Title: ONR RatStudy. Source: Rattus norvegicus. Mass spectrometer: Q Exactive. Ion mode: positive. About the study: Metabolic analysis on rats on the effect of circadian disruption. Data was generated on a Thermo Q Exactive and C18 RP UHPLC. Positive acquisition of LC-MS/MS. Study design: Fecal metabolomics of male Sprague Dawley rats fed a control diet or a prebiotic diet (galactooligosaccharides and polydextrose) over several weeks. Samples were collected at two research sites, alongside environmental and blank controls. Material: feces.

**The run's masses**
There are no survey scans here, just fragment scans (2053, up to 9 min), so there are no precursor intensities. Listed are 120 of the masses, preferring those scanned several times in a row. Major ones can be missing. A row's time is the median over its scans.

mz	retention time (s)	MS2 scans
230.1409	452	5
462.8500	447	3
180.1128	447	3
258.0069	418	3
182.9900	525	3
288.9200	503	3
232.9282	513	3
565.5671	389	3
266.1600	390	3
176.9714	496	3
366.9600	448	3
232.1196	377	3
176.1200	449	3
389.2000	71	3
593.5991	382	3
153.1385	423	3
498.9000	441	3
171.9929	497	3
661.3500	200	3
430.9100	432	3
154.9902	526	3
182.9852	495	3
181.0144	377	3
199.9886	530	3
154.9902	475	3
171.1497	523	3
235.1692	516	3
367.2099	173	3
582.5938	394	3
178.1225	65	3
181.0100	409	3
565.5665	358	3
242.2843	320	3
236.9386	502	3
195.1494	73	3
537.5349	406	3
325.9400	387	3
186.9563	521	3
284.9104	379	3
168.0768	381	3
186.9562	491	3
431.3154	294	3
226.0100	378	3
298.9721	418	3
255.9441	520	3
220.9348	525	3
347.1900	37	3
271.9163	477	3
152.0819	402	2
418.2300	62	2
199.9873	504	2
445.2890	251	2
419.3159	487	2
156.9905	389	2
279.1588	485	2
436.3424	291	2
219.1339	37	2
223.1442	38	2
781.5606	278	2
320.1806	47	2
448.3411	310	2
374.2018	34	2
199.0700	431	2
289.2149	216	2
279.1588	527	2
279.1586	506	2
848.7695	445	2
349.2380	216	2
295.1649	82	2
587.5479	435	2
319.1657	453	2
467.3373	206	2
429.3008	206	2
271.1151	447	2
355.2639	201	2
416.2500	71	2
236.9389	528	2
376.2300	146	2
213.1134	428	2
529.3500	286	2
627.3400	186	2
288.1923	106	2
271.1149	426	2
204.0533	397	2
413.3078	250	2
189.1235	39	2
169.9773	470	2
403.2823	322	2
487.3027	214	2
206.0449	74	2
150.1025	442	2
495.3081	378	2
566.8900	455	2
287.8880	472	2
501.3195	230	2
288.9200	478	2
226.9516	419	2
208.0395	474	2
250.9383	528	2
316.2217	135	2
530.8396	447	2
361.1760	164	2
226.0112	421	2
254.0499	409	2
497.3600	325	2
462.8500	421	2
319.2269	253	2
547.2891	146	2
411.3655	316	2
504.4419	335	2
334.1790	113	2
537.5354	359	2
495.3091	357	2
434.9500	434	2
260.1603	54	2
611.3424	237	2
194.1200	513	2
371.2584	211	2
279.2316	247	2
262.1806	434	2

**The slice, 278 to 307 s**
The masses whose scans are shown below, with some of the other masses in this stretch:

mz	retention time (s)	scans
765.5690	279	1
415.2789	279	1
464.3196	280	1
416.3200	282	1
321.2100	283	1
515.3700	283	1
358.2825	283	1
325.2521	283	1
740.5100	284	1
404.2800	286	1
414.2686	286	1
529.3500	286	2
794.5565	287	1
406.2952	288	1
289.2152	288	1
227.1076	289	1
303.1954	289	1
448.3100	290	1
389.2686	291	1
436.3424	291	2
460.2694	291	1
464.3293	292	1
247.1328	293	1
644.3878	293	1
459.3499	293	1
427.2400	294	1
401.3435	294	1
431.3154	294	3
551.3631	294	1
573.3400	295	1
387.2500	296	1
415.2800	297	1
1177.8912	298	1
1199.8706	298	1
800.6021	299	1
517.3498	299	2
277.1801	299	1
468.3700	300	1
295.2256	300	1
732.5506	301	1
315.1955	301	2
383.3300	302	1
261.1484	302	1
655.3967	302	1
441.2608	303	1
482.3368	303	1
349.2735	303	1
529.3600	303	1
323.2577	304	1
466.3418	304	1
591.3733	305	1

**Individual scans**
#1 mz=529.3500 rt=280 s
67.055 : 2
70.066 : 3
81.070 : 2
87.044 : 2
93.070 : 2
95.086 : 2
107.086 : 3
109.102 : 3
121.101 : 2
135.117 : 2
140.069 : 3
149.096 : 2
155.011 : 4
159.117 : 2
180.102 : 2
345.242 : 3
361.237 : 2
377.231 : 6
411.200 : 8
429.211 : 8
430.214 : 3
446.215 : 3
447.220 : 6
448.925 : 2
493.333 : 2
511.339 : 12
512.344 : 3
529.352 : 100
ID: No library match. No confident formula. Mass differences fit H2O to 511.339. Fragments with one fitting formula: 159.117 C12H15+, 135.117 C10H15+, 121.101 C9H13+, 109.102 C8H13+, 107.086 C8H11+, 95.086 C7H11+, 93.070 C7H9+, 87.044 C4H7O2+, 81.070 C6H9+, 70.066 C4H8N+, 67.055 C5H7+.

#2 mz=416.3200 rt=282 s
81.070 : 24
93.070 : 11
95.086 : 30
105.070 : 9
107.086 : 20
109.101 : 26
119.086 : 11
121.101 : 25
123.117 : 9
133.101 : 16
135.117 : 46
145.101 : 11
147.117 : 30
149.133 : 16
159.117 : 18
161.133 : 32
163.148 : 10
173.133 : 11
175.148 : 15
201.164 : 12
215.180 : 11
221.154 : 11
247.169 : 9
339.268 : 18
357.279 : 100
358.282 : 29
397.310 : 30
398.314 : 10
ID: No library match. No confident formula. Fragments with one fitting formula: 173.133 C13H17+, 163.148 C12H19+, 161.133 C12H17+, 159.117 C12H15+, 149.133 C11H17+, 147.117 C11H15+, 145.101 C11H13+, 135.117 C10H15+, 133.101 C10H13+, 123.117 C9H15+, 121.101 C9H13+, 119.086 C9H11+, 109.101 C8H13+, 107.086 C8H11+, 105.070 C8H9+, 95.086 C7H11+, 93.070 C7H9+, 81.070 C6H9+.

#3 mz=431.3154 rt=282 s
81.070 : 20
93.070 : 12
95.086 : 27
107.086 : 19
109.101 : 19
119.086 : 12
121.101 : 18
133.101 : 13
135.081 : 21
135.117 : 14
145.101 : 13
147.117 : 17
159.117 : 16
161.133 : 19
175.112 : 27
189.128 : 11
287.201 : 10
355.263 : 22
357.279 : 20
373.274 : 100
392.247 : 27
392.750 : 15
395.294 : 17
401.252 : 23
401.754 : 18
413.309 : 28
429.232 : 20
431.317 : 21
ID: [M+H-2H2O]+ of C27H46O6; a weak lead is CC(CCC(=O)OCCCO)C1CCC2C3C(O)C(O)C4CC(O)CCC4(C)C3CCC12C or something close to it. Estimated probability 0.54.
Candidates for C27H46O6 [M+H-2H2O]+, with the chance of each:
CC(CCC(=O)OCCCO)C1CCC2C3C(O)C(O)C4CC(O)CCC4(C)C3CCC12C, p=0.12
something else, p=0.88
Peaks:
81.070: C6H9+
93.070: C7H9+
95.086: C7H11+
107.086: C8H11+
109.101: C8H13+
119.086: C9H11+
121.101: C9H13+
133.101: C10H13+
135.081: C9H11O+
135.117: C10H15+
145.101: C11H13+
147.117: C11H15+
159.117: C12H15+
161.133: C12H17+
175.112: C12H15O+
189.128: C13H17O+
287.201: C19H27O2+ loss of C8H16O2
355.263: C24H35O2+ loss of C3H8O2
357.279: C24H37O2+ loss of C3H6O2
373.274: C24H37O3+ loss of C3H6O
395.294: C27H39O2+ loss of 2 H2O
431.317: precursor

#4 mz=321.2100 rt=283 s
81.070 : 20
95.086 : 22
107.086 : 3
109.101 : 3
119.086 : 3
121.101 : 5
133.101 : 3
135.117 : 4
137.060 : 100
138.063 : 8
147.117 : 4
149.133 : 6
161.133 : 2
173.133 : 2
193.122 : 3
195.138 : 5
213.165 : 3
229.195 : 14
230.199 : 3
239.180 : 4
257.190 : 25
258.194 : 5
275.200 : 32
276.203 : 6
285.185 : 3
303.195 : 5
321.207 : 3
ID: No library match. No confident formula. Fragments with one fitting formula: 149.133 C11H17+, 95.086 C7H11+, 81.070 C6H9+.

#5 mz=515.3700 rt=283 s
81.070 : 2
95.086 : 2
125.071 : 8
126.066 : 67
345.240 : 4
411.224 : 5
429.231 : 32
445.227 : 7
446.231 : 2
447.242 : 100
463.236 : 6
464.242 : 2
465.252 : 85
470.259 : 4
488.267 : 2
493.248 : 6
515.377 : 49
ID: Tentative composition C32H51O5+. This scan alone may not settle the call. Some main peaks are unassigned, so the spectrum may be mixed.

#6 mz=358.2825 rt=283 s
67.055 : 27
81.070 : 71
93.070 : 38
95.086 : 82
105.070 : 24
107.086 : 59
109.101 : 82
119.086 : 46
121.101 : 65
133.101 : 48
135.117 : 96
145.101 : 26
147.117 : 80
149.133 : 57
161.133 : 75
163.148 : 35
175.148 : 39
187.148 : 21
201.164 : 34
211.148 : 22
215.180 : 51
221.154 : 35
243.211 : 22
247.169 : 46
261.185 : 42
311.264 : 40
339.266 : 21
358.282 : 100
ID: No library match. No confident formula. Fragments with one fitting formula: 163.148 C12H19+, 161.133 C12H17+, 149.133 C11H17+, 147.117 C11H15+, 145.101 C11H13+, 135.117 C10H15+, 133.101 C10H13+, 121.101 C9H13+, 119.086 C9H11+, 109.101 C8H13+, 107.086 C8H11+, 105.070 C8H9+, 95.086 C7H11+, 93.070 C7H9+, 81.070 C6H9+, 67.055 C5H7+.

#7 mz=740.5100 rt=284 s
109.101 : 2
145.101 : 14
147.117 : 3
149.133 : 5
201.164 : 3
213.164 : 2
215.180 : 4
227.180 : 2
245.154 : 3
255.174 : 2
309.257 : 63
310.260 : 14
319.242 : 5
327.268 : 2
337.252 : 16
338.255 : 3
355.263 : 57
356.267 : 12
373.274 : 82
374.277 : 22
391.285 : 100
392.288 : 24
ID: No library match. No confident formula. Fragments with one fitting formula: 149.133 C11H17+, 145.101 C11H13+.

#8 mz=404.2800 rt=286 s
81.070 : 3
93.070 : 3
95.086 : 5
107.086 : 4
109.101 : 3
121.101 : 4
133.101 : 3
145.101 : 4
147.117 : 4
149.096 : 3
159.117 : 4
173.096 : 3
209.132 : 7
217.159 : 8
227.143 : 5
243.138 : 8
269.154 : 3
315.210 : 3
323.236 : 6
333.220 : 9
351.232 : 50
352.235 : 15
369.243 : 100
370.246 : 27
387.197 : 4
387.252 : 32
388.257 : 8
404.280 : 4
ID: C24H38NO4+; most likely C24H34O4 as [M+NH4]+. No structure assigned. Estimated probability 0.91. Class: Steroids and steroid derivatives.
Candidates for C24H34O4 [M+NH4]+, with the chance of each:
3,12-Dioxo-5beta-chol-14-en-24-oic Acid, CC(CCC(=O)O)C1CC=C2C3CCC4CC(=O)CCC4(C)C3CC(=O)C21C, p=0.18
something else, p=0.82
Peaks:
95.086: C7H11+
159.117: C12H15+
209.132: C16H17+
217.159: C15H21O+ loss of C9H17NO3
227.143: C16H19O+ loss of C8H19NO3
243.138: C16H19O2+ loss of C8H19NO2
323.236: C23H31O+
333.220: C24H29O+
351.232: C24H31O2+ loss of 2 H2O + NH3
369.243: C24H33O3+ loss of H2O + NH3
387.252: C24H35O4+ loss of NH3
404.280: precursor

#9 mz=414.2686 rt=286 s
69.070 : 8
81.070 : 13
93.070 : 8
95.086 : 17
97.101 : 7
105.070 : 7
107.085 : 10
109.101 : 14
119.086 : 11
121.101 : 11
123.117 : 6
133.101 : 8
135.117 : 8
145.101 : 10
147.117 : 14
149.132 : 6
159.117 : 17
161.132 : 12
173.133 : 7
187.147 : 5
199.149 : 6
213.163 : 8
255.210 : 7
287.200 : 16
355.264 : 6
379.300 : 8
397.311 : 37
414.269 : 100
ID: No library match. No confident formula. Fragments with one fitting formula: 173.133 C13H17+, 161.132 C12H17+, 159.117 C12H15+, 149.132 C11H17+, 147.117 C11H15+, 145.101 C11H13+, 135.117 C10H15+, 133.101 C10H13+, 123.117 C9H15+, 121.101 C9H13+, 119.086 C9H11+, 109.101 C8H13+, 107.085 C8H11+, 105.070 C8H9+, 97.101 C7H13+, 95.086 C7H11+, 93.070 C7H9+, 81.070 C6H9+, 69.070 C5H9+.

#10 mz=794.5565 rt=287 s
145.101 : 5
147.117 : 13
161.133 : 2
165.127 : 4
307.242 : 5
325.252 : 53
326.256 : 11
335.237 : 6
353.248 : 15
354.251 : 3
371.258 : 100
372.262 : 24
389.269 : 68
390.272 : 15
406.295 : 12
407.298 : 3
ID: Tentatively 3,12-Diketocholanic acid, CC(CCC(=O)O)C1CCC2C3CCC4CC(=O)CCC4(C)C3CC(=O)C12C (C24H36O4, [2M+NH4]+). Estimated probability 0.60. Class: Steroids and steroid derivatives. Another ion of the same compound would help confirm this.
Peaks:
145.101: C11H13+
147.117: C11H15+
307.242: C23H31+
325.252: C23H33O+
335.237: C24H31O+
353.248: C24H33O2+
371.258: C24H35O3+
389.269: C24H37O4+
406.295: C24H40NO4+

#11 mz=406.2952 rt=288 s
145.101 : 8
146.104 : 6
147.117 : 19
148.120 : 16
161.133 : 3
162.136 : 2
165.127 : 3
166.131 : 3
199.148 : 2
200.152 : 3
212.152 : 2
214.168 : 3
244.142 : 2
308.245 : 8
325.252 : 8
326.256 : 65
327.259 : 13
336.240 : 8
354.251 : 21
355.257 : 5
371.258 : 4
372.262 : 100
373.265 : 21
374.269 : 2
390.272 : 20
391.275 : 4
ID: Appears at about the same time as scan 10, and together they fit one molecule, C24H36O4, as [2M+NH4]+ there and [M+NH4]+ here. The ion is then C24H40NO4+.

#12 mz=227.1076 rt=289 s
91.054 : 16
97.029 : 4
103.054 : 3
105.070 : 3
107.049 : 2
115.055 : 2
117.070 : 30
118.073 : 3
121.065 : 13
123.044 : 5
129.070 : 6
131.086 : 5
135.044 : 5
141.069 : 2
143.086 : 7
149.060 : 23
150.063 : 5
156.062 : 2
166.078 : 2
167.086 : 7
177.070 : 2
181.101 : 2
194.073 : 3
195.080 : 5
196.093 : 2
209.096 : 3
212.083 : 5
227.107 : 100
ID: Tentatively Pinosylvin methyl ether, COc1cc(O)cc(C=Cc2ccccc2)c1 (C15H14O2, [M+H]+). Estimated probability 0.65.
Candidates for C15H14O2 [M+H]+, with the chance of each:
Pinosylvin methyl ether, COc1cc(O)cc(C=Cc2ccccc2)c1, p=0.65
C=C1C(OC)=CC(=O)C1C=Cc1ccccc1, p=0.04
5-methoxy-2-[(E)-2-phenylethenyl]phenol, COc1ccc(C=Cc2ccccc2)c(O)c1, p=0.03
something else, p=0.28
Peaks:
91.054: C7H7+ loss of C8H8O2
97.029: C5H5O2+ loss of C10H10
103.054: C8H7+ loss of C7H8O2
105.070: C8H9+ loss of C7H6O2
107.049: C7H7O+ loss of C8H8O
115.055: C9H7+ loss of C6H8O2
117.070: C9H9+ loss of C6H6O2
121.065: C8H9O+ loss of C7H6O
123.044: C7H7O2+ loss of C8H8
129.070: C10H9+ loss of C5H6O2
131.086: C10H11+ loss of C5H4O2
135.044: C8H7O2+ loss of C7H8
141.069: C11H9+ loss of C4H6O2
143.086: C11H11+ loss of C4H4O2
149.060: C9H9O2+ loss of C6H6
167.086: C13H11+ loss of C2H4O2
177.070: C14H9+
181.101: C14H13+ loss of CH2O2
195.080: C14H11O+ loss of CH4O
209.096: C15H13O+ loss of H2O
212.083: C14H12O2+•
227.107: precursor

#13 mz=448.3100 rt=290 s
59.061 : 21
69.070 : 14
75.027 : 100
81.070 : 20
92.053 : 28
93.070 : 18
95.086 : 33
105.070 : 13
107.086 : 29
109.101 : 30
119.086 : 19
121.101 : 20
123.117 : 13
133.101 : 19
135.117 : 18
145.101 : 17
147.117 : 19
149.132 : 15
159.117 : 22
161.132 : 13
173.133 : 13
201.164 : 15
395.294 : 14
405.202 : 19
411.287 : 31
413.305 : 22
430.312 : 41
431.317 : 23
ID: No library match. No confident formula. Fragments with one fitting formula: 173.133 C13H17+, 161.132 C12H17+, 159.117 C12H15+, 149.132 C11H17+, 147.117 C11H15+, 145.101 C11H13+, 135.117 C10H15+, 133.101 C10H13+, 123.117 C9H15+, 121.101 C9H13+, 119.086 C9H11+, 109.101 C8H13+, 107.086 C8H11+, 105.070 C8H9+, 95.086 C7H11+, 93.070 C7H9+, 81.070 C6H9+, 69.070 C5H9+, 59.061 C2H7N2+.

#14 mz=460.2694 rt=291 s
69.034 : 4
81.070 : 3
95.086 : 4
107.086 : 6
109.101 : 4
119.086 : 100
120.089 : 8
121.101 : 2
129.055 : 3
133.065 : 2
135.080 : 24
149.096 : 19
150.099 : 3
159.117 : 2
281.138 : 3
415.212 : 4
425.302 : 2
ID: C26H38NO6+; most likely C26H34O6 as [M+NH4]+. No structure assigned. This scan alone may not settle the call. Estimated probability 0.72.
Peaks:
107.086: C8H11+
119.086: C9H11+
135.080: C9H11O+
149.096: C10H13O+

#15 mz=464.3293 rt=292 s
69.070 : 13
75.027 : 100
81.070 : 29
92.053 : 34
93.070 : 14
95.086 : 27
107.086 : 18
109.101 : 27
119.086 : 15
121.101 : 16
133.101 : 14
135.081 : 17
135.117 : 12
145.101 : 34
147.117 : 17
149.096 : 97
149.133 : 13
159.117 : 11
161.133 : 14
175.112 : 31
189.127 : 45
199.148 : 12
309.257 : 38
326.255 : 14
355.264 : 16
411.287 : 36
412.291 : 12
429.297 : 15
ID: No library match. No confident formula. Fragments with one fitting formula: 161.133 C12H17+, 159.117 C12H15+, 149.133 C11H17+, 147.117 C11H15+, 145.101 C11H13+, 135.117 C10H15+, 133.101 C10H13+, 121.101 C9H13+, 119.086 C9H11+, 109.101 C8H13+, 107.086 C8H11+, 95.086 C7H11+, 93.070 C7H9+, 81.070 C6H9+, 69.070 C5H9+.

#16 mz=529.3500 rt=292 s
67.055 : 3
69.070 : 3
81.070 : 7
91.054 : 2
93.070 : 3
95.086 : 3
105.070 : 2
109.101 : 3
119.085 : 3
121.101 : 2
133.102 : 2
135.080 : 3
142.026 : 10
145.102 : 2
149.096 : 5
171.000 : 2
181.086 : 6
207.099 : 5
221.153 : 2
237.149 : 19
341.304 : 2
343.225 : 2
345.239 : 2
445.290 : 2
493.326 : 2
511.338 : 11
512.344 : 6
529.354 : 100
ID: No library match. Ranked ion formulas (unconfirmed): C30H50NaO6+ 0.35. Mass differences fit H2O to 511.338. Fragments with one fitting formula: 145.102 C11H13+, 133.102 C10H13+, 121.101 C9H13+, 119.085 C9H11+, 109.101 C8H13+, 105.070 C8H9+, 95.086 C7H11+, 93.070 C7H9+, 91.054 C7H7+, 81.070 C6H9+, 69.070 C5H9+, 67.055 C5H7+.

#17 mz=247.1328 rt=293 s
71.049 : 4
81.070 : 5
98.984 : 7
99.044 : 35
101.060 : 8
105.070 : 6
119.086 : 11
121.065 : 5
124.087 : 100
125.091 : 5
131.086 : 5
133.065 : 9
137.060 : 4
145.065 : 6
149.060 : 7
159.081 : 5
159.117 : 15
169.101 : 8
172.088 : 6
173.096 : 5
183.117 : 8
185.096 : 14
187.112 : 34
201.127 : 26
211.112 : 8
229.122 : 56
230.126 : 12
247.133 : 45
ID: Ion formula C15H19O3+; adduct and structure open. Estimated probability 1.00.
Peaks:
71.049: C4H7O+ loss of C11H12O2
81.070: C6H9+ loss of C9H10O3
99.044: C5H7O2+ loss of C10H12O
101.060: C5H9O2+ loss of C10H10O
105.070: C8H9+ loss of C7H10O3
119.086: C9H11+ loss of C6H8O3
121.065: C8H9O+ loss of C7H10O2
131.086: C10H11+ loss of C5H8O3
133.065: C9H9O+ loss of C6H10O2
137.060: C8H9O2+ loss of C7H10O
145.065: C10H9O+ loss of C5H10O2
149.060: C9H9O2+ loss of C6H10O
159.081: C11H11O+ loss of C4H8O2
159.117: C12H15+ loss of C3H4O3
169.101: C13H13+ loss of C2H6O3
173.096: C12H13O+ loss of C3H6O2
183.117: C14H15+ loss of CH2O2 + H2O
185.096: C13H13O+ loss of C2H6O2
187.112: C13H15O+ loss of C2H4O2
201.127: C14H17O+ loss of CH2O2
211.112: C15H15O+ loss of 2 H2O
229.122: C15H17O2+ loss of H2O
247.133: precursor

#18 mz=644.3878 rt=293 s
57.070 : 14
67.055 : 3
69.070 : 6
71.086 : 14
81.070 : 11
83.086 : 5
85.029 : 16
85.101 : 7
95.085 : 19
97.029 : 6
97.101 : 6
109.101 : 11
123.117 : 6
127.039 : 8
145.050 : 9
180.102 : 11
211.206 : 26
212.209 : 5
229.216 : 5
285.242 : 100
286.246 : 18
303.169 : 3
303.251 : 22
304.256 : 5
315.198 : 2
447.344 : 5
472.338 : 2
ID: Tentative composition C29H58NO14+.
Peaks:
57.070: C4H9+
69.070: C5H9+
71.086: C5H11+
81.070: C6H9+
83.086: C6H11+
85.029: C4H5O2+
85.101: C6H13+
95.085: C7H11+
97.029: C5H5O2+
97.101: C7H13+
109.101: C8H13+
123.117: C9H15+
127.039: C6H7O3+
145.050: C6H9O4+
180.102: C10H14NO2+
211.206: C14H27O+
229.216: C14H29O2+
285.242: C17H33O3+
303.251: C17H35O4+

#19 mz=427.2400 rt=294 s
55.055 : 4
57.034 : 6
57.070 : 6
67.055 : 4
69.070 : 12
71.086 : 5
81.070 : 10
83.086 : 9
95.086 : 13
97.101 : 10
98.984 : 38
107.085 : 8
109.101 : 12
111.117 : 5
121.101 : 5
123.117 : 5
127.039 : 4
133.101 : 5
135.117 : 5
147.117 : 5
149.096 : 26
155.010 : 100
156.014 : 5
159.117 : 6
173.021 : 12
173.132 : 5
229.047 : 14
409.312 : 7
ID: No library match. No confident formula. Fragments with one fitting formula: 173.132 C13H17+, 159.117 C12H15+, 133.101 C10H13+, 121.101 C9H13+, 109.101 C8H13+, 107.085 C8H11+, 97.101 C7H13+, 95.086 C7H11+, 83.086 C6H11+, 81.070 C6H9+, 71.086 C5H11+, 69.070 C5H9+, 57.070 C4H9+, 57.034 C3H5O+.

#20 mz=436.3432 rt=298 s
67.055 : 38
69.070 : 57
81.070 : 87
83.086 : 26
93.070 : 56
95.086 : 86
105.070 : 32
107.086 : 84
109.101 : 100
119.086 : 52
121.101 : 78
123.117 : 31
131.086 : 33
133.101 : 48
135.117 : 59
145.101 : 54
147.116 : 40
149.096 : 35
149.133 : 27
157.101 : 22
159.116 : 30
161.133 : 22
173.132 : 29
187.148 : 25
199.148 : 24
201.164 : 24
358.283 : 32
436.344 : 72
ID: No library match. Ranked ion formulas (unconfirmed): C26H46NO4+ 0.86. If right, neutral C26H45NO4, [M+H]+. Under C26H46NO4+: fragment formulas: 201.164 C15H21+, 199.148 C15H19+, 187.148 C14H19+, 173.132 C13H17+, 161.133 C12H17+, 159.116 C12H15+, 157.101 C12H13+, 149.133 C11H17+, 149.096 C10H13O+, 147.116 C11H15+, 145.101 C11H13+, 135.117 C10H15+, 133.101 C10H13+, 131.086 C10H11+, 123.117 C9H15+, 121.101 C9H13+, 119.086 C9H11+, 109.101 C8H13+, 107.086 C8H11+, 105.070 C8H9+, 95.086 C7H11+, 93.070 C7H9+, 83.086 C6H11+, 81.070 C6H9+, 69.070 C5H9+, 67.055 C5H7+.

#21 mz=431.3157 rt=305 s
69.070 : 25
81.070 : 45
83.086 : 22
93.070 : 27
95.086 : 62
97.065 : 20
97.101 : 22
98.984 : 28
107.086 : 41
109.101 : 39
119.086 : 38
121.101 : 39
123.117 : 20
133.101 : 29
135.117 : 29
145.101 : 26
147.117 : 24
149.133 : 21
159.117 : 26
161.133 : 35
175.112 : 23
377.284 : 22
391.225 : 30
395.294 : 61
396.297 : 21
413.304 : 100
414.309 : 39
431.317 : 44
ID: Ion formula C27H43O4+; adduct and structure open. Estimated probability 1.00. Class: Steroids and steroid derivatives.
Peaks:
69.070: C5H9+
81.070: C6H9+
83.086: C6H11+
93.070: C7H9+
95.086: C7H11+
97.065: C6H9O+
97.101: C7H13+
107.086: C8H11+
109.101: C8H13+
119.086: C9H11+
121.101: C9H13+
123.117: C9H15+
133.101: C10H13+
135.117: C10H15+
145.101: C11H13+
147.117: C11H15+
149.133: C11H17+
159.117: C12H15+
161.133: C12H17+
175.112: C12H15O+
377.284: C27H37O+ loss of 3 H2O
395.294: C27H39O2+ loss of 2 H2O
413.304: C27H41O3+ loss of H2O
431.317: precursor

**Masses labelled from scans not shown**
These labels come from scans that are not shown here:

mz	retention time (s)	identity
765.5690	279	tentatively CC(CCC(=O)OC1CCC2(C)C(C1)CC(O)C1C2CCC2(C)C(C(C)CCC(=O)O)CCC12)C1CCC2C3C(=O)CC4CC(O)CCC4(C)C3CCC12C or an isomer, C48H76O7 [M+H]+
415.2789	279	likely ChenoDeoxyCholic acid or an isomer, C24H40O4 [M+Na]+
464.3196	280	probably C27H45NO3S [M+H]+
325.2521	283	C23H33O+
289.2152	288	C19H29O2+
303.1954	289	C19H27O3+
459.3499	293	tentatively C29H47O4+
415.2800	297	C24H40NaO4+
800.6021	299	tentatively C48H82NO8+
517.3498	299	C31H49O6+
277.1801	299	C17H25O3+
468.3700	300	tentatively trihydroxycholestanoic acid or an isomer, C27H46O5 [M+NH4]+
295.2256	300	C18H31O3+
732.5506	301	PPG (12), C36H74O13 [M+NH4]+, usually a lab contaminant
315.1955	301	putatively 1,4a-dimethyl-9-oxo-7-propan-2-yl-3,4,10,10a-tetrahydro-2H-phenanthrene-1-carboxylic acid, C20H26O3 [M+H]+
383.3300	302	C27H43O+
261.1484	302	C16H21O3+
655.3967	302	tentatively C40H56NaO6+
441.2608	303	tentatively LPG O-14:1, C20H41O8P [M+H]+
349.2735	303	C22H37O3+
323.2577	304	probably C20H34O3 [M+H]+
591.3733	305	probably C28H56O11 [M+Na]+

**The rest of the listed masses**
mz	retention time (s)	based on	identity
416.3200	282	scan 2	unknown
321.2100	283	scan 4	unknown
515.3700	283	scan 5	tentatively C32H51O5+ (the spectrum may be mixed)
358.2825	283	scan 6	unknown
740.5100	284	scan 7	unknown
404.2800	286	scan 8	probably C24H34O4 [M+NH4]+
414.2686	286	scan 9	unknown
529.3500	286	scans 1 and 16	unknown
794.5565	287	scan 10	tentatively 3,12-Diketocholanic acid, C24H36O4 [2M+NH4]+
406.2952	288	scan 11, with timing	probably [M+NH4]+ of the molecule that gives 794.5565 (tentatively 3,12-Diketocholanic acid)
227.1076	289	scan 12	tentatively Pinosylvin methyl ether, C15H14O2 [M+H]+
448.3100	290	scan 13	unknown
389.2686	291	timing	probably [M+H]+ of the molecule that gives 794.5565 (tentatively 3,12-Diketocholanic acid)
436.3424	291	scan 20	unknown
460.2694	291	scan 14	probably C26H34O6 [M+NH4]+
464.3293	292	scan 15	unknown
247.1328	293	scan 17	C15H19O3+
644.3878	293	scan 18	tentatively C29H58NO14+
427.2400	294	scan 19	unknown
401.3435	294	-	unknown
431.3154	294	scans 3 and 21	tentatively CC(CCC(=O)OCCCO)C1CCC2C3C(O)C(O)C4CC(O)CCC4(C)C3CCC12C or an isomer, C27H46O6 [M+H-2H2O]+
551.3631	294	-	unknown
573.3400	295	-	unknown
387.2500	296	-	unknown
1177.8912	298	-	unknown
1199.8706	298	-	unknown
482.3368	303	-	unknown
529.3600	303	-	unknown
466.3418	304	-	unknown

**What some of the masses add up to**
- At 287 s, 3 masses probably come from one molecule, tentatively 3,12-Diketocholanic acid (C24H36O4): 794.5565 [2M+NH4]+, 389.2686 [M+H]+ and 406.2952 [M+NH4]+.